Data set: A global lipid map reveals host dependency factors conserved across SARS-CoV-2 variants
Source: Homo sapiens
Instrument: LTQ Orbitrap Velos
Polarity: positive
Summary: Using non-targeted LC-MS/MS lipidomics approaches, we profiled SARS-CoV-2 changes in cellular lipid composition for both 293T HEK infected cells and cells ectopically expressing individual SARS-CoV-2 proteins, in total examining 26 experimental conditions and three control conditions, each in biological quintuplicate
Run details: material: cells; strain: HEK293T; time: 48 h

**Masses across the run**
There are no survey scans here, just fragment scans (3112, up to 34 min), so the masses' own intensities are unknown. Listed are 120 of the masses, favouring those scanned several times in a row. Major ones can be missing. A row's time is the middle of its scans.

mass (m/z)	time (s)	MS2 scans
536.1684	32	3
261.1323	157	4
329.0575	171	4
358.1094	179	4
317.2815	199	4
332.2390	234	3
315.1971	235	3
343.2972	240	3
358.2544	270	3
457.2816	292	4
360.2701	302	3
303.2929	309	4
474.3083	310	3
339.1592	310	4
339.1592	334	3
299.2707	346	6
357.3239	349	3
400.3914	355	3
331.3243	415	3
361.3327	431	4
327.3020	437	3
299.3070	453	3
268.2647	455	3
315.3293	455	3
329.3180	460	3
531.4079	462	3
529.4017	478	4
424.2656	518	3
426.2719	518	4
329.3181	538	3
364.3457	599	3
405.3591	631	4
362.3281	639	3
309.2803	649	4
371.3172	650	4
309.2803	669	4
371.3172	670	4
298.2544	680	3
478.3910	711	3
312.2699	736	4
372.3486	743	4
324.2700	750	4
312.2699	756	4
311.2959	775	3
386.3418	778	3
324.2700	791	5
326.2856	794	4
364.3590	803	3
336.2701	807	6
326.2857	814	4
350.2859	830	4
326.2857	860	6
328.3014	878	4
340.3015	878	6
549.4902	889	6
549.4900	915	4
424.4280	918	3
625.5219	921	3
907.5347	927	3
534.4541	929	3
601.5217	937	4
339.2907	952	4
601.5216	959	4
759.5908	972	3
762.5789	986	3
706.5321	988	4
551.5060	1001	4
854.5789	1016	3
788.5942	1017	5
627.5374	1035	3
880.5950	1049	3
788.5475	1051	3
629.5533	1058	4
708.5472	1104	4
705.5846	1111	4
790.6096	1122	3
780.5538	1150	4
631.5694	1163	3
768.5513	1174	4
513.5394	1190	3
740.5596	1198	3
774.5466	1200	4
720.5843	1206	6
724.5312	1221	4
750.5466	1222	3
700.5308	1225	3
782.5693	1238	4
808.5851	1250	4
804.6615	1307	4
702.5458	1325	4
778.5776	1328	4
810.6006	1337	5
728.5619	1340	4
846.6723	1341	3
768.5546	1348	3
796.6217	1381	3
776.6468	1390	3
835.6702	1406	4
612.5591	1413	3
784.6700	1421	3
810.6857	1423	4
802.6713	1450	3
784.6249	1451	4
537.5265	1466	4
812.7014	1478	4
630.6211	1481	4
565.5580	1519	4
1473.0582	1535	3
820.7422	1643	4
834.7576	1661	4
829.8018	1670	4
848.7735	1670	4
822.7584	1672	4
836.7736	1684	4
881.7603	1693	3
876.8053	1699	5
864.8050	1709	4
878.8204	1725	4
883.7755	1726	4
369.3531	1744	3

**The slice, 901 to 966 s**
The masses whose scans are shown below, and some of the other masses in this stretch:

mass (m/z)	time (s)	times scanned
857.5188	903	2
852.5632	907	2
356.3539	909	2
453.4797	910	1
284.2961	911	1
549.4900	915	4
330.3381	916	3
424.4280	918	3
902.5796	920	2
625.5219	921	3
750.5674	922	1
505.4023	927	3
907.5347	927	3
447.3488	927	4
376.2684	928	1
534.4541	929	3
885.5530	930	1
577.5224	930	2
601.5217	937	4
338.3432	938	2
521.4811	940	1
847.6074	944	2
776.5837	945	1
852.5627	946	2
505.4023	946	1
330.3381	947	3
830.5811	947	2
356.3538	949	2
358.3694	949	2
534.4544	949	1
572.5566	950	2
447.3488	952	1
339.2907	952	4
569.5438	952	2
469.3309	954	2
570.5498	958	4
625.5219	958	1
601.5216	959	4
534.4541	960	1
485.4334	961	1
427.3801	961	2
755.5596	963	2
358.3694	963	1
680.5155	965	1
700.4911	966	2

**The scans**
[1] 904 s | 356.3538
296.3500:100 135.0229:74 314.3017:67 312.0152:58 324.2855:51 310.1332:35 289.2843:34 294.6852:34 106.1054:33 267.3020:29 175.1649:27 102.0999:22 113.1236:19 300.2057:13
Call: Composition C22H46NO2+; not identified further. Some main peaks are unassigned, so the spectrum may be mixed.

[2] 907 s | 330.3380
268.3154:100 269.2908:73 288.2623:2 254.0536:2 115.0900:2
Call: Tentative composition C20H44NO2+. This scan alone may not settle the call. Some main peaks are unassigned, so the spectrum may be mixed.

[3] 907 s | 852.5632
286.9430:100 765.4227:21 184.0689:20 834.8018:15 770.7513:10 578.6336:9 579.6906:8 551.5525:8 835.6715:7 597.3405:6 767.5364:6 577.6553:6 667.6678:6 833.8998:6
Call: Tentative composition C43H83NO13P+. This ion alone may not settle the call.

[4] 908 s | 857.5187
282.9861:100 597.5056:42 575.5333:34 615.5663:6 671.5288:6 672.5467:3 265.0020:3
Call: Likely the lipid PI 34:2 (C43H79O13P, [M+Na]+). This scan alone may not settle the call. (p = 0.70).
Fragment ions:
671.5288 C42H71O6+

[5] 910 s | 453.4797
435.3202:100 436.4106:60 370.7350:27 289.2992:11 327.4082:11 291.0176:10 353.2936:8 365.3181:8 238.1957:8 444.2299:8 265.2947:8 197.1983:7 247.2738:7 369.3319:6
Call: Tentative composition C29H61N2O+. This scan alone may not settle the call. Some main peaks are unassigned, so the spectrum may be mixed.

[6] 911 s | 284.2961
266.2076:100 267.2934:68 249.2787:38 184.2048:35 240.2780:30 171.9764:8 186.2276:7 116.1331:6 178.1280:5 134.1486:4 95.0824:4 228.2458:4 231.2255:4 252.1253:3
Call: Ion C18H38NO+, likely [M+H]+ of C18H37NO; structure open. Some main peaks are unassigned, so the spectrum may be mixed.

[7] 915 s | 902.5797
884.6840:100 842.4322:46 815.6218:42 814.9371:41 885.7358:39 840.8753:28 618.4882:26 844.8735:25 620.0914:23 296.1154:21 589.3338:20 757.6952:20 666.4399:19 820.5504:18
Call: Tentative composition C47H85NO13P+. This scan alone may not settle the call. Some main peaks are unassigned, so the spectrum may be mixed.

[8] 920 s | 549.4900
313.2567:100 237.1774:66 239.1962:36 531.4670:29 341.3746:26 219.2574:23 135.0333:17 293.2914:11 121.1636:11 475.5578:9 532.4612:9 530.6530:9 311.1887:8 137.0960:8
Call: Composition C35H65O4+; not identified further. This scan alone may not settle the call. Some main peaks are unassigned, so the spectrum may be mixed.

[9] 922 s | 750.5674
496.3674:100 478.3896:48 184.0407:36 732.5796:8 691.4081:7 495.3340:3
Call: Tentative composition C40H81NO9P+. This scan alone may not settle the call. Some main peaks are unassigned, so the spectrum may be mixed.

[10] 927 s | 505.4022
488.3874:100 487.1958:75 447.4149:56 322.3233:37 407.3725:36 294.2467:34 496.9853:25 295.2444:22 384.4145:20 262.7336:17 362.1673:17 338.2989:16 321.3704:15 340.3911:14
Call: Tentative composition C30H53N2O4+. This scan alone may not settle the call. Some main peaks are unassigned, so the spectrum may be mixed.

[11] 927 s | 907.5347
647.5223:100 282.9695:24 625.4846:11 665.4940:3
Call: Composition C47H81NaO13P+; not identified further. This scan alone may not settle the call.

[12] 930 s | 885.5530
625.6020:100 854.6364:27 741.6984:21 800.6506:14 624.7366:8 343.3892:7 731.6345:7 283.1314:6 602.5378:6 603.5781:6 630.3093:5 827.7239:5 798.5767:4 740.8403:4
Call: Tentative composition C47H82O13P+. This scan alone may not settle the call. Some main peaks are unassigned, so the spectrum may be mixed.

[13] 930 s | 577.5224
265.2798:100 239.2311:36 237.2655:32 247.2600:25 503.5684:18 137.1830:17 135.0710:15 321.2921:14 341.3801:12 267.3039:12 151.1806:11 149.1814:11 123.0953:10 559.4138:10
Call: Tentative composition C37H69O4+. This scan alone may not settle the call. Some main peaks are unassigned, so the spectrum may be mixed.

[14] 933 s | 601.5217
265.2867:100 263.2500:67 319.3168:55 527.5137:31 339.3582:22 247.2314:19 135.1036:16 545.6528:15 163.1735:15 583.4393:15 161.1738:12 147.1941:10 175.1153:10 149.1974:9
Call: Tentative composition C39H69O4+. This scan alone may not settle the call. Some main peaks are unassigned, so the spectrum may be mixed.

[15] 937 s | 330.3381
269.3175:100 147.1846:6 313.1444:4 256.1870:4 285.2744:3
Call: Tentative composition C20H44NO2+. Some main peaks are unassigned, so the spectrum may be mixed.

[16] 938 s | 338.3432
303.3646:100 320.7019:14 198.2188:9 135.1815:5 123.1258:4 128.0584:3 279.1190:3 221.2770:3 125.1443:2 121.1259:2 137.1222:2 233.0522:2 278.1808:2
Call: Composition C22H44NO+; not identified further. This scan alone may not settle the call. Some main peaks are unassigned, so the spectrum may be mixed.

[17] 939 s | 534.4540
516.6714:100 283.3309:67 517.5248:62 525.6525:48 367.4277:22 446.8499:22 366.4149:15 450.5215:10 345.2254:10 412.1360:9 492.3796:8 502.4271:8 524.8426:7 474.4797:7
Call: Tentative composition C33H60NO4+. Some main peaks are unassigned, so the spectrum may be mixed.

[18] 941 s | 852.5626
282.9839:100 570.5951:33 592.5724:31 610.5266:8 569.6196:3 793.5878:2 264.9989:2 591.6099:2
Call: Tentative composition C43H83NO13P+. This scan alone may not settle the call.

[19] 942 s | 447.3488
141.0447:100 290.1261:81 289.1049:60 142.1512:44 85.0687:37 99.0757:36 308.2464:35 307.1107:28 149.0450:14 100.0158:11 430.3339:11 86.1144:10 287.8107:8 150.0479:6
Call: Tentative composition C28H47O4+. This scan alone may not settle the call. Some main peaks are unassigned, so the spectrum may be mixed.

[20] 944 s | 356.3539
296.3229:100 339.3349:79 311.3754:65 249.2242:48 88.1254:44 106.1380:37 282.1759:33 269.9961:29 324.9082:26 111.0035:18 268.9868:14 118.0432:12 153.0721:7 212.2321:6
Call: Composition C22H46NO2+; not identified further. Some main peaks are unassigned, so the spectrum may be mixed.

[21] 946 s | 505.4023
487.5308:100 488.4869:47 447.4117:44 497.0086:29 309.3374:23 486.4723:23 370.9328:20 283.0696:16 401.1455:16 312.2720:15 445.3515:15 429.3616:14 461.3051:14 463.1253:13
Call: Tentative composition C30H53N2O4+. This scan alone may not settle the call. Some main peaks are unassigned, so the spectrum may be mixed.

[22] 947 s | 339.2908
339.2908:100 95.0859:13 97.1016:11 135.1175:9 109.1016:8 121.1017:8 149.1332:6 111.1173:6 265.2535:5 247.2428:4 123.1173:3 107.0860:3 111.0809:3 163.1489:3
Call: Ion C21H39O3+, likely [M+H-H2O]+ of C21H40O4; structure open. (p = 0.84).
Fragment ions:
95.0859 C7H11+
97.1016 C7H13+
107.0860 C8H11+
109.1016 C8H13+
111.0809 C7H11O+
111.1173 C8H15+
121.1017 C9H13+
123.1173 C9H15+
135.1175 C10H15+
149.1332 C11H17+
163.1489 C12H19+
247.2428 C18H31+ (C3H8O3 lost)
265.2535 C18H33O+ (C3H6O2 lost)
339.2908 precursor

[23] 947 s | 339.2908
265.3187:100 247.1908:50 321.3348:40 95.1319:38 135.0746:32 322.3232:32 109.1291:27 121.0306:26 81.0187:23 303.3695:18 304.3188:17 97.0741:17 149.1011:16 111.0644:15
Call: Composition C21H39O3+; not identified further. This scan alone may not settle the call. Some main peaks are unassigned, so the spectrum may be mixed.

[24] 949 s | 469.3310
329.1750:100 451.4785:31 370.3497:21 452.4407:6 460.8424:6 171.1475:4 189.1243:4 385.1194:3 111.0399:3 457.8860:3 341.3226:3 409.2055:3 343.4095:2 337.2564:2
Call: Tentative composition C28H46NaO4+. (p = 0.68). Class: Benzene and substituted derivatives.
Fragment ions:
329.1750 C18H26NaO4+

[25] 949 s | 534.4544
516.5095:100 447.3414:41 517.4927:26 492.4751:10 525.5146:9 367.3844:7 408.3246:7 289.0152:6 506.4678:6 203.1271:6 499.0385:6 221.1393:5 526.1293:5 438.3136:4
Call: Tentative composition C33H60NO4+. This scan alone may not settle the call. Some main peaks are unassigned, so the spectrum may be mixed.

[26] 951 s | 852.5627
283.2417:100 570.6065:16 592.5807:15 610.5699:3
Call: Tentative composition C43H83NO13P+. This scan alone may not settle the call.

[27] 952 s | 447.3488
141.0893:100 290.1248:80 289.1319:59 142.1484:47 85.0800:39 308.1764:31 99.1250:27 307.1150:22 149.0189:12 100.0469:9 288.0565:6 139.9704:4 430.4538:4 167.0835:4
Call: Tentative composition C28H47O4+. Some main peaks are unassigned, so the spectrum may be mixed.

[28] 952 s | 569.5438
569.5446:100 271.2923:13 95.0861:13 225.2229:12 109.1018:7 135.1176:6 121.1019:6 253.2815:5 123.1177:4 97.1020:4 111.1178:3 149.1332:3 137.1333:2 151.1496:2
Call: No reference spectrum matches. No formula scored well. By mass alone: 149.1332 C11H17+, 137.1333 C10H17+, 135.1176 C10H15+, 123.1177 C9H15+, 121.1019 C9H13+, 111.1178 C8H15+, 109.1018 C8H13+, 97.1020 C7H13+, 95.0861 C7H11+.

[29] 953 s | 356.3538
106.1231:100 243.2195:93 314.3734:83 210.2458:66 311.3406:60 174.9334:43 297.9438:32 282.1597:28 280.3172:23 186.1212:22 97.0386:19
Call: Composition C22H46NO2+; not identified further. Some main peaks are unassigned, so the spectrum may be mixed.

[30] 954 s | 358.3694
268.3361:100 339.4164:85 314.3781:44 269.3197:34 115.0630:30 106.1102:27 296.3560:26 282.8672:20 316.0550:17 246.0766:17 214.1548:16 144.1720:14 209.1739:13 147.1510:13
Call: Tentative composition C22H48NO2+.

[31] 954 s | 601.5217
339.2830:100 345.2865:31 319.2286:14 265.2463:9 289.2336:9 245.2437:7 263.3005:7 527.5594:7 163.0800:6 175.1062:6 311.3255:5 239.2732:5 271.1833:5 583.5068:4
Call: Composition C39H69O4+; not identified further. This scan alone may not settle the call. Some main peaks are unassigned, so the spectrum may be mixed.

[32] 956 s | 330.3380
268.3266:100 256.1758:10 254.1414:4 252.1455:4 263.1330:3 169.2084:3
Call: Tentative composition C20H44NO2+. Some main peaks are unassigned, so the spectrum may be mixed.

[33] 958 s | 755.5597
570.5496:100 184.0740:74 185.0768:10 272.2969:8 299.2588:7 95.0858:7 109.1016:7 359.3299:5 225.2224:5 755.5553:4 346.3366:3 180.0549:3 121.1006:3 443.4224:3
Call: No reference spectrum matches. No formula scored well. By mass alone: 109.1016 C8H13+, 95.0858 C7H11+.

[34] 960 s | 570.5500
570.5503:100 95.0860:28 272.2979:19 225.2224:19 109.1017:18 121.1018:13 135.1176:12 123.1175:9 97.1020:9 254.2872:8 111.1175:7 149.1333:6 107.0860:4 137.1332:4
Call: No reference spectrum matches. No formula scored well. By mass alone: 149.1333 C11H17+, 137.1332 C10H17+, 135.1176 C10H15+, 123.1175 C9H15+, 121.1018 C9H13+, 111.1175 C8H15+, 109.1017 C8H13+, 107.0860 C8H11+, 97.1020 C7H13+, 95.0860 C7H11+.

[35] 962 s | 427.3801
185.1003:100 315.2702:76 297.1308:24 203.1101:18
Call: Composition C26H51O4+; not identified further. This scan alone may not settle the call. Some main peaks are unassigned, so the spectrum may be mixed.

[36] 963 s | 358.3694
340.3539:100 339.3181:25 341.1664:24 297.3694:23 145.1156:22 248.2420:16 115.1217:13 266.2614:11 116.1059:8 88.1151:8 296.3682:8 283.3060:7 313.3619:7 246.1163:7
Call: Tentative composition C22H48NO2+.

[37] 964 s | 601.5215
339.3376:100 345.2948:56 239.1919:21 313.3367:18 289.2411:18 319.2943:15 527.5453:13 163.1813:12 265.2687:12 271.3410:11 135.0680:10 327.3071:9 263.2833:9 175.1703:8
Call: Composition C39H69O4+; not identified further. This scan alone may not settle the call. Some main peaks are unassigned, so the spectrum may be mixed.

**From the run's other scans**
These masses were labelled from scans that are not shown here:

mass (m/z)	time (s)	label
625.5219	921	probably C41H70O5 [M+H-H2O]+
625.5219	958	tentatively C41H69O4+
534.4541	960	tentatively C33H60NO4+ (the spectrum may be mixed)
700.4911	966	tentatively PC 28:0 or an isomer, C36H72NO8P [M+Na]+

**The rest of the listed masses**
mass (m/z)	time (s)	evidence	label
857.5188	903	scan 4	likely PI 34:2, C43H79O13P [M+Na]+
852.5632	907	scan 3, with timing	probably [M+NH4]+ of the molecule that gives 857.5188 (likely PI 34:2)
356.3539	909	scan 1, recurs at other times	probably C22H46NO2+ (the spectrum may be mixed) (perhaps background, or a peak's tail)
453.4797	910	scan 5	tentatively C29H61N2O+ (the spectrum may be mixed)
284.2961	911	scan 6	probably C18H37NO [M+H]+ (the spectrum may be mixed)
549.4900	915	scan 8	probably C35H65O4+ (the spectrum may be mixed)
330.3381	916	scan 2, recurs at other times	tentatively C20H44NO2+ (the spectrum may be mixed) (perhaps background, or a peak's tail)
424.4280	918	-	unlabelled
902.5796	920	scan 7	tentatively C47H85NO13P+ (the spectrum may be mixed)
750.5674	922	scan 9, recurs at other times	tentatively C40H81NO9P+ (the spectrum may be mixed) (perhaps background, or a peak's tail)
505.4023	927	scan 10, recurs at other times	tentatively C30H53N2O4+ (the spectrum may be mixed) (perhaps background, or a peak's tail)
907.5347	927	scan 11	probably C47H81NaO13P+
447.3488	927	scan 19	tentatively C28H47O4+ (the spectrum may be mixed)
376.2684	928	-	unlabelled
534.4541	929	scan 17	tentatively C33H60NO4+ (the spectrum may be mixed)
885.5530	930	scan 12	tentatively C47H82O13P+ (the spectrum may be mixed)
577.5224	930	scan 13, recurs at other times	tentatively C37H69O4+ (the spectrum may be mixed) (perhaps background, or a peak's tail)
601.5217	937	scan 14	tentatively C39H69O4+ (the spectrum may be mixed)
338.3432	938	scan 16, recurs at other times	probably C22H44NO+ (the spectrum may be mixed) (perhaps background, or a peak's tail)
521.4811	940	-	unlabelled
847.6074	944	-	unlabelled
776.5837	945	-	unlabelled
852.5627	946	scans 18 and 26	tentatively C43H83NO13P+
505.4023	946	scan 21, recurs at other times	tentatively C30H53N2O4+ (the spectrum may be mixed) (perhaps background, or a peak's tail)
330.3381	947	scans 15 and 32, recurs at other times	tentatively C20H44NO2+ (the spectrum may be mixed) (perhaps background, or a peak's tail)
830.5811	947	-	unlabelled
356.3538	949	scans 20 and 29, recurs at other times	probably C22H46NO2+ (the spectrum may be mixed) (perhaps background, or a peak's tail)
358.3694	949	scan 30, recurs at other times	tentatively C22H48NO2+ (perhaps background, or a peak's tail)
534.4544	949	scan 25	tentatively C33H60NO4+ (the spectrum may be mixed)
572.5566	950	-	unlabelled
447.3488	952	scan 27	tentatively C28H47O4+ (the spectrum may be mixed)
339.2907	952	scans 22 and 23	probably C21H40O4 [M+H-H2O]+
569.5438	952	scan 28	unlabelled
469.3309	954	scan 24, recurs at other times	tentatively C28H46NaO4+ (perhaps background, or a peak's tail)
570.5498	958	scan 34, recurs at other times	unlabelled (perhaps background, or a peak's tail)
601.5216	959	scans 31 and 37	probably C39H69O4+ (the spectrum may be mixed)
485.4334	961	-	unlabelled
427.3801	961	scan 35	probably C26H51O4+ (the spectrum may be mixed)
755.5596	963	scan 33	unlabelled
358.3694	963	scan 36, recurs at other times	tentatively C22H48NO2+ (perhaps background, or a peak's tail)
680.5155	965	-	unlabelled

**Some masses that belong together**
- At 903 s, 2 masses probably come from one molecule, likely PI 34:2 (C43H79O13P): 857.5188 [M+Na]+ and 852.5632 [M+NH4]+.